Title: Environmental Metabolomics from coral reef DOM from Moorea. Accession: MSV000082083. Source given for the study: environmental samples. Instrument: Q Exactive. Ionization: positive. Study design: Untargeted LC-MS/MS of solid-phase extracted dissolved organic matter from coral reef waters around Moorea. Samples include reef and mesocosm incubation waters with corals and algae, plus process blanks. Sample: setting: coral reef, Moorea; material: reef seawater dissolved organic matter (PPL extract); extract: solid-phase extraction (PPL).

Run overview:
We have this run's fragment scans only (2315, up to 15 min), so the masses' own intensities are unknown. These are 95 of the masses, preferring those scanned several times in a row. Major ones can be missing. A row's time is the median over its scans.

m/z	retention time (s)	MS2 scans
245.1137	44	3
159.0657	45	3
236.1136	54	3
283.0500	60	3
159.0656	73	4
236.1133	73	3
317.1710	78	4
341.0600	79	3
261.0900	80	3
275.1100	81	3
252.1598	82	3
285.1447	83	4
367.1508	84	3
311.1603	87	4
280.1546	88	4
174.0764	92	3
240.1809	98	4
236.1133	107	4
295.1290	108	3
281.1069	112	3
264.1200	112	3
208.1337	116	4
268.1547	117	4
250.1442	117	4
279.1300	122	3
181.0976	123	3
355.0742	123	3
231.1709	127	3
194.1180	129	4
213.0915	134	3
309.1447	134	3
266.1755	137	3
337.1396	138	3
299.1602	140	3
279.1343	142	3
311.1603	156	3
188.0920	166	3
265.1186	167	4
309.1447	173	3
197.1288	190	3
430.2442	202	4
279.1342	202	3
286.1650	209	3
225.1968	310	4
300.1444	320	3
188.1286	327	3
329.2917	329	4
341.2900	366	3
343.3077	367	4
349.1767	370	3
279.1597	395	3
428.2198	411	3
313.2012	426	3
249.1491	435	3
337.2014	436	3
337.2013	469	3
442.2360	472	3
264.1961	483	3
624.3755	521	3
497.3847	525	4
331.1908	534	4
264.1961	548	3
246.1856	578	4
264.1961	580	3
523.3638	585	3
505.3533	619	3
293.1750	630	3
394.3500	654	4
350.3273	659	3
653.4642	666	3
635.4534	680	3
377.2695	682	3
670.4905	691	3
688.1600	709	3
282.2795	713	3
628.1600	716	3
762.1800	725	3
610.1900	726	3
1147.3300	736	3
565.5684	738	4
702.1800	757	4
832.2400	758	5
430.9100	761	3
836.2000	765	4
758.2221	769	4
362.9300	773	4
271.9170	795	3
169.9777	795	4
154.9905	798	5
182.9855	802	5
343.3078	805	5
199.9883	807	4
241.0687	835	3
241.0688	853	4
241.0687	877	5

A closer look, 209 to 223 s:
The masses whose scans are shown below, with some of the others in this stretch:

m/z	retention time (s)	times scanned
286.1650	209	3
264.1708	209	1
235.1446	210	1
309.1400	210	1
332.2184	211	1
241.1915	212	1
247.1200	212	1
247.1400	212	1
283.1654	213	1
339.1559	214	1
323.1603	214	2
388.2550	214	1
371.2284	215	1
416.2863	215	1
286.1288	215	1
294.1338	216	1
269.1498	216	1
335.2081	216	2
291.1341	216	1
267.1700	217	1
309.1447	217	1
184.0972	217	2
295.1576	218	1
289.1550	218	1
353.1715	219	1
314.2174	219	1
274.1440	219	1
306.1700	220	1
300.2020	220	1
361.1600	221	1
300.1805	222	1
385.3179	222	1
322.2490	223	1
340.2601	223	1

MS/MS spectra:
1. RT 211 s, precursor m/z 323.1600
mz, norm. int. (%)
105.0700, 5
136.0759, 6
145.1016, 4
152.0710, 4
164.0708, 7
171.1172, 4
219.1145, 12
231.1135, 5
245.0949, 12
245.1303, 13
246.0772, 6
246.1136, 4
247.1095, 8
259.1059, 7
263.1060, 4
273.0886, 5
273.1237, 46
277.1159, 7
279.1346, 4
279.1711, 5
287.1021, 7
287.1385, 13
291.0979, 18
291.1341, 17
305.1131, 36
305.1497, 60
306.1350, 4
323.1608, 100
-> Tentative composition C16H23N2O5+. Confidence 0.81.
Annotated peaks:
  105.0700 C8H9+
  136.0759 C8H10NO+
  145.1016 C11H13+
  152.0710 C8H10NO2+
  164.0708 C9H10NO2+
  171.1172 C13H15+
  231.1135 C13H15N2O2+ loss of C3H8O3
  246.0772 C13H12NO4+
  246.1136 C14H16NO3+ loss of C2H7NO2
  273.1237 C15H17N2O3+
  279.1346 C14H19N2O4+ loss of C2H4O
  279.1711 C15H23N2O3+ loss of CO2
  291.1341 C15H19N2O4+ loss of CH4O
  305.1497 C16H21N2O4+ loss of H2O
  306.1350 C16H20NO5+ loss of NH3
  323.1608 precursor

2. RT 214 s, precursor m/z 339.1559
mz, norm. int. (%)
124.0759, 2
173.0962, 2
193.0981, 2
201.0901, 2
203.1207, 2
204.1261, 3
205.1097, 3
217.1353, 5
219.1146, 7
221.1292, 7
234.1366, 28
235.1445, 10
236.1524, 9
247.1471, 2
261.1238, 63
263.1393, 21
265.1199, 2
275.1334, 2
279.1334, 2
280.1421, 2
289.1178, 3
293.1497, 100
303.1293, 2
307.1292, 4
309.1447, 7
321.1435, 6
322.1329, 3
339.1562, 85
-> Ion formula C16H23N2O6+; adduct and structure open. Confidence 0.99.
Annotated peaks:
  221.1292 C12H17N2O2+
  234.1366 C13H18N2O2+•
  235.1445 C13H19N2O2+
  261.1238 C14H17N2O3+ loss of C2H6O3
  263.1393 C14H19N2O3+ loss of C2H4O3
  293.1497 C15H21N2O4+ loss of CH2O2
  307.1292 C15H19N2O5+ loss of CH4O
  309.1447 C15H21N2O5+ loss of CH2O
  339.1562 precursor

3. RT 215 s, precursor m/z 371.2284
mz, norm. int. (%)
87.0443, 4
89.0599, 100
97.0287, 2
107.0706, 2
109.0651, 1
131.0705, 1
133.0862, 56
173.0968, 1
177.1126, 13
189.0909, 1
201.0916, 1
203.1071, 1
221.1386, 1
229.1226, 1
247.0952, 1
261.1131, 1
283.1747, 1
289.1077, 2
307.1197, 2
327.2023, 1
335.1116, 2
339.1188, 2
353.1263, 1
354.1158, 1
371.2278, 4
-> Best structure, with high confidence: Octaethylene glycol, OCCOCCOCCOCCOCCOCCOCCOCCO (C16H34O9, [M+H]+). Confidence 0.92. Likely class: Organooxygen compounds.
Possible structures for C16H34O9 [M+H]+ (probability):
  Octaethylene glycol, OCCOCCOCCOCCOCCOCCOCCOCCO, p=92%
  not listed, p=8%
Annotated peaks:
  87.0443 C4H7O2+
  89.0599 C4H9O2+ (*CCOCCO)
  133.0862 C6H13O3+ (*CCOCCOCCO)
  177.1126 C8H17O4+ (*CCOCCOCCOCCO)
  371.2278 precursor

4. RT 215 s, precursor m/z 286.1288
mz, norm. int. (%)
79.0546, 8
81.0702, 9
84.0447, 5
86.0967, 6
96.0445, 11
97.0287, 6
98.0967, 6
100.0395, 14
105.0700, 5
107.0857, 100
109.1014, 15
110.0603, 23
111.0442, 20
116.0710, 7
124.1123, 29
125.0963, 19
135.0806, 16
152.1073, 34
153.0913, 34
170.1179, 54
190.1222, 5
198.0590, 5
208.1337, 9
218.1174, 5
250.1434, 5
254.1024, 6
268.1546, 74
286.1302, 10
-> Tentative composition C13H20NO6+. This spectrum alone may not be enough to confirm it. Confidence 0.61.
Possible structures for C13H19NO6 [M+H]+ (probability):
  5-hydroxymethyl-2-furoylcarnitine, C[N+](C)(C)CC(CC(=O)[O-])OC(=O)c1ccc(CO)o1, p=28%
  C=C(C(=C)C(=O)OC(CC(=O)[O-])C[N+](C)(C)C)C(=O)O, p=3%
  not listed, p=69%
Annotated peaks:
  79.0546 C6H7+
  81.0702 C6H9+
  84.0447 C4H6NO+
  86.0967 C5H12N+
  96.0445 C5H6NO+
  97.0287 C5H5O2+
  98.0967 C6H12N+
  100.0395 C4H6NO2+
  105.0700 C8H9+
  107.0857 C8H11+
  109.1014 C8H13+
  110.0603 C6H8NO+
  111.0442 C6H7O2+
  116.0710 C5H10NO2+
  124.1123 C8H14N+
  125.0963 C8H13O+
  135.0806 C9H11O+
  152.1073 C9H14NO+
  153.0913 C9H13O2+
  170.1179 C9H16NO2+
  190.1222 C12H16NO+ loss of CH4O5
  208.1337 C12H18NO2+ loss of CH2O4
  254.1024 C12H16NO5+ loss of CH4O
  286.1302 precursor

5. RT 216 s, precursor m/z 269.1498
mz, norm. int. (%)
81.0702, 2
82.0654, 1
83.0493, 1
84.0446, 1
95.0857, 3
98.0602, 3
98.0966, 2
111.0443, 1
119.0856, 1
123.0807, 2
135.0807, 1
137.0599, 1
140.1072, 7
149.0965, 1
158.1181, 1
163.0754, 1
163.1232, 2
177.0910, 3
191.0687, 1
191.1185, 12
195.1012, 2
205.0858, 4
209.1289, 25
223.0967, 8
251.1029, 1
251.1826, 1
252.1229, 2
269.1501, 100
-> Tentative composition C13H21N2O4+. Confidence 0.57.
Annotated peaks:
  81.0702 C6H9+
  82.0654 C5H8N+
  83.0493 C5H7O+
  84.0446 C4H6NO+
  95.0857 C7H11+
  98.0602 C5H8NO+
  98.0966 C6H12N+
  111.0443 C6H7O2+
  123.0807 C8H11O+
  135.0807 C9H11O+
  137.0599 C8H9O2+
  140.1072 C8H14NO+
  149.0965 C10H13O+
  158.1181 C8H16NO2+
  163.0754 C10H11O2+
  163.1232 C10H15N2+
  177.0910 C11H13O2+ loss of C2H8N2O2
  191.1185 C11H15N2O+ loss of C2H6O3
  195.1012 C11H15O3+ loss of C2H6N2O
  205.0858 C12H13O3+
  209.1289 C11H17N2O2+ loss of C2H4O2
  223.0967 C12H15O4+ loss of CH6N2
  252.1229 C13H18NO4+ loss of NH3
  269.1501 precursor

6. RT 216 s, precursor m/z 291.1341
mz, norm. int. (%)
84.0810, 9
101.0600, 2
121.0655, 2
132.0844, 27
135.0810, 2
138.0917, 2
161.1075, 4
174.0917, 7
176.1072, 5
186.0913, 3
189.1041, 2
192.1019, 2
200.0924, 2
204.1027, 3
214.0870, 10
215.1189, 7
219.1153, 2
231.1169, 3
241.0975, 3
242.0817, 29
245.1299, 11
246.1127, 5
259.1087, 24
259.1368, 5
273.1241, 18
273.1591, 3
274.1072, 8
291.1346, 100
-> Tentative composition C15H19N2O4+. A better scan would help confirm this. Confidence 0.77.
Annotated peaks:
  84.0810 C5H10N+
  101.0600 C5H9O2+
  121.0655 C8H9O+
  135.0810 C9H11O+
  138.0917 C8H12NO+
  161.1075 C10H13N2+
  174.0917 C11H12NO+
  176.1072 C11H14NO+
  186.0913 C12H12NO+
  192.1019 C11H14NO2+ loss of C4H5NO2
  200.0924 C9H14NO4+ loss of C6H5N
  204.1027 C12H14NO2+ loss of C3H5NO2
  214.0870 C13H12NO2+ loss of C2H7NO2
  215.1189 C13H15N2O+ loss of C2H4O3
  241.0975 C14H13N2O2+
  242.0817 C14H12NO3+
  245.1299 C14H17N2O2+ loss of CH2O2
  246.1127 C14H16NO3+ loss of CH3NO
  259.1087 C14H15N2O3+ loss of CH4O
  273.1241 C15H17N2O3+ loss of H2O
  274.1072 C15H16NO4+ loss of NH3
  291.1346 precursor

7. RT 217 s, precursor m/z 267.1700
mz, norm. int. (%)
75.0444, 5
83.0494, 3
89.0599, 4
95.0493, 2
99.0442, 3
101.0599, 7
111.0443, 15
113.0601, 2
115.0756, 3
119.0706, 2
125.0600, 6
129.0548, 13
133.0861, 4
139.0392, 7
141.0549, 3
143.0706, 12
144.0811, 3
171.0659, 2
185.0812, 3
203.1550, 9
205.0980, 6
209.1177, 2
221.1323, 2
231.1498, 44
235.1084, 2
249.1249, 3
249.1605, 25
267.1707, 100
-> Likely formula C14H22N2O3 ([M+H]+, ion C14H23N2O3+). Confidence 0.86.
Annotated peaks:
  75.0444 C3H7O2+
  83.0494 C5H7O+
  95.0493 C6H7O+
  99.0442 C5H7O2+
  101.0599 C5H9O2+
  111.0443 C6H7O2+
  115.0756 C6H11O2+
  119.0706 C5H11O3+
  125.0600 C7H9O2+
  129.0548 C6H9O3+
  139.0392 C7H7O3+
  141.0549 C7H9O3+
  143.0706 C7H11O3+
  144.0811 C10H10N+
  203.1550 C13H19N2+ loss of CH2O2 + H2O
  205.0980 C11H13N2O2+
  209.1177 C12H17O3+ loss of C2H6N2
  231.1498 C14H19N2O+ loss of 2 H2O
  249.1605 C14H21N2O2+ loss of H2O
  267.1707 precursor

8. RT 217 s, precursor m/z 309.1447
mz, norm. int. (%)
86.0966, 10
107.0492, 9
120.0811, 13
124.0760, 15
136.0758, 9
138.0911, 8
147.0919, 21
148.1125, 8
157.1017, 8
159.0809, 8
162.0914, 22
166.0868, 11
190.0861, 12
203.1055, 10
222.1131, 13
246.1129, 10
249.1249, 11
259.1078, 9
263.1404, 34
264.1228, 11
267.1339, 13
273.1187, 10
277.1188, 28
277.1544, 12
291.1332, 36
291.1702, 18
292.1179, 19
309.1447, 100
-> Ion formula C15H21N2O5+; adduct and structure open. Confidence 0.97.
Annotated peaks:
  86.0966 C5H12N+
  107.0492 C7H7O+
  120.0811 C8H10N+
  124.0760 C7H10NO+
  136.0758 C8H10NO+
  138.0911 C8H12NO+
  147.0919 C9H11N2+
  148.1125 C10H14N+
  157.1017 C12H13+
  159.0809 C11H11O+
  162.0914 C10H12NO+
  166.0868 C9H12NO2+
  190.0861 C11H12NO2+
  222.1131 C12H16NO3+ loss of C3H5NO2
  246.1129 C14H16NO3+ loss of CH5NO2
  259.1078 C14H15N2O3+
  263.1404 C14H19N2O3+ loss of CH2O2
  264.1228 C14H18NO4+ loss of CH3NO
  267.1339 C13H19N2O4+ loss of C2H2O
  277.1188 C14H17N2O4+ loss of CH4O
  292.1179 C15H18NO5+ loss of NH3
  309.1447 precursor

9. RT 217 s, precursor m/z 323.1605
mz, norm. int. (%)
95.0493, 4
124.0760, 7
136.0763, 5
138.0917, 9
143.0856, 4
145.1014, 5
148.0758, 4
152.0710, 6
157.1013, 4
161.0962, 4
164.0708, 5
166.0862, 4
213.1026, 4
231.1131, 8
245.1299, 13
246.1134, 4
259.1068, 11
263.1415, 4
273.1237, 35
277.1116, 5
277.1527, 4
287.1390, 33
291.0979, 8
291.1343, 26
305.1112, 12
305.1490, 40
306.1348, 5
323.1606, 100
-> Ion formula C16H23N2O5+; adduct and structure open. Confidence 0.98.
Annotated peaks:
  95.0493 C6H7O+
  124.0760 C7H10NO+
  136.0763 C8H10NO+
  138.0917 C8H12NO+
  143.0856 C11H11+
  145.1014 C11H13+
  148.0758 C9H10NO+
  152.0710 C8H10NO2+
  157.1013 C12H13+
  161.0962 C11H13O+
  164.0708 C9H10NO2+
  166.0862 C9H12NO2+
  213.1026 C13H13N2O+
  231.1131 C13H15N2O2+ loss of C3H8O3
  245.1299 C14H17N2O2+ loss of C2H6O3
  246.1134 C14H16NO3+ loss of C2H7NO2
  273.1237 C15H17N2O3+
  287.1390 C16H19N2O3+ loss of 2 H2O
  291.1343 C15H19N2O4+ loss of CH4O
  306.1348 C16H20NO5+ loss of NH3
  323.1606 precursor

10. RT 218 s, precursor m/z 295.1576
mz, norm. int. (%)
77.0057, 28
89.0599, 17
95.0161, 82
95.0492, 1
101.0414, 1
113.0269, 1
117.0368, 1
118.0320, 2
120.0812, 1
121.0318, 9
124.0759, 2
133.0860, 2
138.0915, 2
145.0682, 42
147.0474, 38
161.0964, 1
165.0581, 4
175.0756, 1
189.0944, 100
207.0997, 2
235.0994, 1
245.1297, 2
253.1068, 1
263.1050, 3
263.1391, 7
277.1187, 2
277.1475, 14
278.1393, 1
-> Neutral losses: H2O to 277.1475. Ranked ion formulas (unconfirmed): C13H27O5S+ 0.88. The first would be C13H26O5S as [M+H]+. If C13H27O5S+: peaks explained: 277.1475 C13H25O4S+, 189.0944 C9H17O2S+, 147.0474 C6H11O2S+, 145.0682 C7H13OS+, 121.0318 C4H9O2S+, 95.0161 C2H7O2S+, 89.0599 C4H9O2+, 77.0057 C2H5OS+.

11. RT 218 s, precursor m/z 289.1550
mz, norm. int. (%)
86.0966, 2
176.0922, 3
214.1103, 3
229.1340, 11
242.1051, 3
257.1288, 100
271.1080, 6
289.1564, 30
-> [M+H]+ of C16H20N2O3; best candidate, uncertain: COC(=O)c1ccc(C)cc1C1=NC(C)(C(C)C)C(=O)N1. Confidence 0.62.
Possible structures for C16H20N2O3 [M+H]+ (probability):
  COC(=O)c1ccc(C)cc1C1=NC(C)(C(C)C)C(=O)N1, p=62%
  Imazamethabenz methyl (meta), COC(=O)c1cc(C)ccc1C1=NC(C)(C(C)C)C(=O)N1, p=16%
  Rollipyrrole, C=CC1=C(C)C(=O)NC1(C=C1NC(=O)C(CC)=C1C)OC, p=6%
  CCC1=C(C)C(=O)NC1=Cc1[nH]c(C)c(C(=O)OC)c1C, p=4%
  not listed, p=12%
Annotated peaks:
  229.1340 C14H17N2O+ loss of C2H4O2
  257.1288 C15H17N2O2+ loss of CH4O
  289.1564 precursor

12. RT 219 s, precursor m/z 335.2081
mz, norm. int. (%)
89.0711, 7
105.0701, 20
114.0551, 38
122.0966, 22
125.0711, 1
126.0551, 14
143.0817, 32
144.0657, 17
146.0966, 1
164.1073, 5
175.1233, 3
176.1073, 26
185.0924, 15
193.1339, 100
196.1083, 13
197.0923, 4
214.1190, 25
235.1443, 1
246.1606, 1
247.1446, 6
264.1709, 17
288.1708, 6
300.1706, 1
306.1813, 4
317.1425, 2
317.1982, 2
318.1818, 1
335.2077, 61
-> Likely formula C17H26N4O3 ([M+H]+, ion C17H27N4O3+). Confidence 1.00. Likely class: Carboxylic acids and derivatives.
Possible structures for C17H26N4O3 [M+H]+ (probability):
  NCCC(=O)NCCC(=O)NCCC(=O)NCCc1ccccc1 (in silico), p=10%
  not listed, p=90%
Annotated peaks:
  89.0711 C3H9N2O+
  105.0701 C8H9+
  114.0551 C5H8NO2+
  122.0966 C8H12N+
  126.0551 C6H8NO2+
  143.0817 C6H11N2O2+
  144.0657 C6H10NO3+
  164.1073 C10H14NO+
  176.1073 C11H14NO+
  185.0924 C8H13N2O3+
  193.1339 C11H17N2O+
  196.1083 C9H14N3O2+
  214.1190 C9H16N3O3+
  247.1446 C14H19N2O2+ loss of C3H8N2O
  264.1709 C14H22N3O2+ loss of C3H5NO
  288.1708 C16H22N3O2+ loss of CH5NO
  335.2077 precursor

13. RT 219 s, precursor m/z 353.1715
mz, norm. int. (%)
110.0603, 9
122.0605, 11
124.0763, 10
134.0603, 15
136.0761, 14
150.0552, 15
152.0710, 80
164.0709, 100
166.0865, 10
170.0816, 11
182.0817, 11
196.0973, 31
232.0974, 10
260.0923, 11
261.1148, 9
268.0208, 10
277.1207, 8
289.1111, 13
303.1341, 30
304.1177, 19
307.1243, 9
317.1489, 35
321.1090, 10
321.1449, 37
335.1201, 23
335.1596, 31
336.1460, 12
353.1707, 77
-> Tentative composition C17H25N2O6+. Confidence 0.80.
Annotated peaks:
  110.0603 C6H8NO+
  122.0605 C7H8NO+
  124.0763 C7H10NO+
  134.0603 C8H8NO+
  136.0761 C8H10NO+
  150.0552 C8H8NO2+
  152.0710 C8H10NO2+
  164.0709 C9H10NO2+
  166.0865 C9H12NO2+
  170.0816 C8H12NO3+
  182.0817 C9H12NO3+
  196.0973 C10H14NO3+
  232.0974 C13H14NO3+
  260.0923 C14H14NO4+
  303.1341 C16H19N2O4+
  304.1177 C16H18NO5+
  321.1449 C16H21N2O5+ loss of CH4O
  353.1707 precursor

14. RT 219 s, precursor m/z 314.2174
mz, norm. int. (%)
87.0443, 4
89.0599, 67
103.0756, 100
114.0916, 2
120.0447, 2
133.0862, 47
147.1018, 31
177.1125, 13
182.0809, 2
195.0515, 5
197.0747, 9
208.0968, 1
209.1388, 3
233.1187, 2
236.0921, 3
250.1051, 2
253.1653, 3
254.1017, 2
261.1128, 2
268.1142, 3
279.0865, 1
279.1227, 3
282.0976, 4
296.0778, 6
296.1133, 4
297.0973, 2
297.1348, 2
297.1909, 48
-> Likely formula C13H28O7 ([M+NH4]+, ion C13H32NO7+). Confidence 0.99.
Possible structures for C13H28O7 [M+NH4]+ (probability):
  hexaethylene glycol monomethyl ether, COCCOCCOCCOCCOCCOCCO, p=46%
  not listed, p=54%
Annotated peaks:
  89.0599 C4H9O2+
  103.0756 C5H11O2+
  133.0862 C6H13O3+
  147.1018 C7H15O3+
  297.1909 C13H29O7+ loss of NH3

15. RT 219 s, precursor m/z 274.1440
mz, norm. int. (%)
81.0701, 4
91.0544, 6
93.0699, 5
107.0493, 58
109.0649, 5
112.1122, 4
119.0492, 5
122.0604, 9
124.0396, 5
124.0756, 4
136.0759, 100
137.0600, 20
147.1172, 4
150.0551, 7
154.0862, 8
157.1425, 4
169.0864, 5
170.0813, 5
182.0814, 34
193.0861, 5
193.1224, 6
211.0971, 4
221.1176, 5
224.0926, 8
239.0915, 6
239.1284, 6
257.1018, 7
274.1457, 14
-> Likely formula C16H19NO3 ([M+H]+, ion C16H20NO3+). Confidence 0.78.
Annotated peaks:
  81.0701 C6H9+
  91.0544 C7H7+
  93.0699 C7H9+
  107.0493 C7H7O+
  109.0649 C7H9O+
  112.1122 C7H14N+
  119.0492 C8H7O+
  122.0604 C7H8NO+
  124.0396 C6H6NO2+
  124.0756 C7H10NO+
  136.0759 C8H10NO+
  137.0600 C8H9O2+
  147.1172 C11H15+
  150.0551 C8H8NO2+
  154.0862 C8H12NO2+
  169.0864 C9H13O3+
  170.0813 C8H12NO3+
  182.0814 C9H12NO3+ loss of C7H8
  193.0861 C11H13O3+ loss of C5H7N
  193.1224 C12H17O2+ loss of C4H3NO
  221.1176 C13H17O3+ loss of C3H3N
  274.1457 precursor

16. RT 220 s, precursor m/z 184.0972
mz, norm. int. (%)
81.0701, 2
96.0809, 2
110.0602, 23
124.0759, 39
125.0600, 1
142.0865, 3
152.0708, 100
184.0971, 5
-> Ion formula C9H14NO3+; adduct and structure open. Confidence 1.00.
Annotated peaks:
  110.0602 C6H8NO+ loss of C3H6O2
  124.0759 C7H10NO+ loss of C2H4O2
  152.0708 C8H10NO2+ loss of CH4O
  184.0971 precursor

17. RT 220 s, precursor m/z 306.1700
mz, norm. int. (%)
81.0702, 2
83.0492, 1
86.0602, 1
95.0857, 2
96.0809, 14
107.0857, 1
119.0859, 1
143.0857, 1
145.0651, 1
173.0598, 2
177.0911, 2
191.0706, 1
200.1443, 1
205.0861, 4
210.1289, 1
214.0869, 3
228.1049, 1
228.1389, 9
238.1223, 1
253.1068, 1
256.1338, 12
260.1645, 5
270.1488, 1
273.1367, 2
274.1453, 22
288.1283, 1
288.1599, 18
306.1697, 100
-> Likely formula C17H23NO4 ([M+H]+, ion C17H24NO4+). Confidence 0.88.
Annotated peaks:
  81.0702 C6H9+
  83.0492 C5H7O+
  86.0602 C4H8NO+
  95.0857 C7H11+
  96.0809 C6H10N+
  107.0857 C8H11+
  119.0859 C9H11+
  143.0857 C11H11+
  145.0651 C10H9O+
  173.0598 C11H9O2+
  177.0911 C11H13O2+
  191.0706 C11H11O3+
  200.1443 C14H18N+
  205.0861 C12H13O3+
  210.1289 C15H16N+
  228.1389 C15H18NO+ loss of C2H6O3
  238.1223 C16H16NO+
  256.1338 C16H18NO2+
  260.1645 C16H22NO2+ loss of CH2O2
  270.1488 C17H20NO2+ loss of 2 H2O
  288.1599 C17H22NO3+ loss of H2O
  306.1697 precursor

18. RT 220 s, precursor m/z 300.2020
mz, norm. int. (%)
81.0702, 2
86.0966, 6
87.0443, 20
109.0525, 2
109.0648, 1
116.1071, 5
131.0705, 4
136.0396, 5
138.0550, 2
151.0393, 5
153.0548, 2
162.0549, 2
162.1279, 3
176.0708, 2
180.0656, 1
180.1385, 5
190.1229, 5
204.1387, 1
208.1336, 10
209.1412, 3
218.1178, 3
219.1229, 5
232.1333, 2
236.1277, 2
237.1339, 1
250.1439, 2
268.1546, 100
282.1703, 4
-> Tentative composition C12H30NO7+. A better scan would help confirm this. Much of the strong signal is not assigned to this ion.

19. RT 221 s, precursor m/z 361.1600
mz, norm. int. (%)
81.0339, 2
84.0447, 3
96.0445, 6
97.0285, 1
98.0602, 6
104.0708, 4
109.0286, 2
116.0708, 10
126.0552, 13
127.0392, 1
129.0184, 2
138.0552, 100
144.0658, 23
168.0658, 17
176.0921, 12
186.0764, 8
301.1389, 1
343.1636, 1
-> Tentative composition C15H25N2O8+. Confidence 0.62.
Possible structures (probability):
  COC(=O)C(C)NC(=O)C(C)OC1C(O)C2COC(O2)C1NC(C)=O as [M+H]+ (in silico), p=9%
  COC(=O)C(C)NC(=O)C(C)OC1C(O)C(CO)OC(O)C1NC(C)=O as [M+H-H2O]+ (in silico), p=4%
  not listed, p=87%
Annotated peaks:
  96.0445 C5H6NO+
  98.0602 C5H8NO+
  116.0708 C5H10NO2+
  126.0552 C6H8NO2+
  138.0552 C7H8NO2+
  144.0658 C6H10NO3+
  168.0658 C8H10NO3+
  176.0921 C7H14NO4+
  186.0764 C8H12NO4+

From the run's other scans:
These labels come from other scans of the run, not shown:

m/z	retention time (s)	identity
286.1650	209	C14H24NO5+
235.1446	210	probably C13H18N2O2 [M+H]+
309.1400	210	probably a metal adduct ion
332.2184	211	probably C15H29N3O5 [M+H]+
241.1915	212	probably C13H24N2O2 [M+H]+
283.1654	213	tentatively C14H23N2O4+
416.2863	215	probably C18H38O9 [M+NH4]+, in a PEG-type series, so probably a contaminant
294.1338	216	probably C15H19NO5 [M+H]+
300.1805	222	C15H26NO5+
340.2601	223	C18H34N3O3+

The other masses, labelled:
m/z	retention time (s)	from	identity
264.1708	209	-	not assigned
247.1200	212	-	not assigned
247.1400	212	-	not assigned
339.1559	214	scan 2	C16H23N2O6+
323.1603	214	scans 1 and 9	tentatively C16H23N2O5+
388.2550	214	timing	probably [M+NH4]+ of the molecule that gives 371.2284 (Octaethylene glycol), usually a lab contaminant
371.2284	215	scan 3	Octaethylene glycol, C16H34O9 [M+H]+, usually a lab contaminant
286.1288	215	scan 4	tentatively C13H20NO6+
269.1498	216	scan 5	tentatively C13H21N2O4+
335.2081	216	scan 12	probably C17H26N4O3 [M+H]+
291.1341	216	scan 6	tentatively C15H19N2O4+
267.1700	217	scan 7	probably C14H22N2O3 [M+H]+
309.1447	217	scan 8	C15H21N2O5+
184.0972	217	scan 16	C9H14NO3+
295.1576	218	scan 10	not assigned
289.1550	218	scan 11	tentatively COC(=O)c1ccc(C)cc1C1=NC(C)(C(C)C)C(=O)N1, C16H20N2O3 [M+H]+
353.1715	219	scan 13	tentatively C17H25N2O6+
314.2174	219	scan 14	probably C13H28O7 [M+NH4]+, in a PEG-type series, so probably a contaminant
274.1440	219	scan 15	probably C16H19NO3 [M+H]+
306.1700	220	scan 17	probably C17H23NO4 [M+H]+
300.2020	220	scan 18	tentatively C12H30NO7+ (the spectrum may be mixed), in a PEG-type series, so probably a contaminant
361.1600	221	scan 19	tentatively C15H25N2O8+
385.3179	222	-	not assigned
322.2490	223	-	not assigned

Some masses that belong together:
- At 215 s, 2 masses probably come from one molecule, Octaethylene glycol (C16H34O9), usually a lab contaminant: 371.2284 [M+H]+ and 388.2550 [M+NH4]+.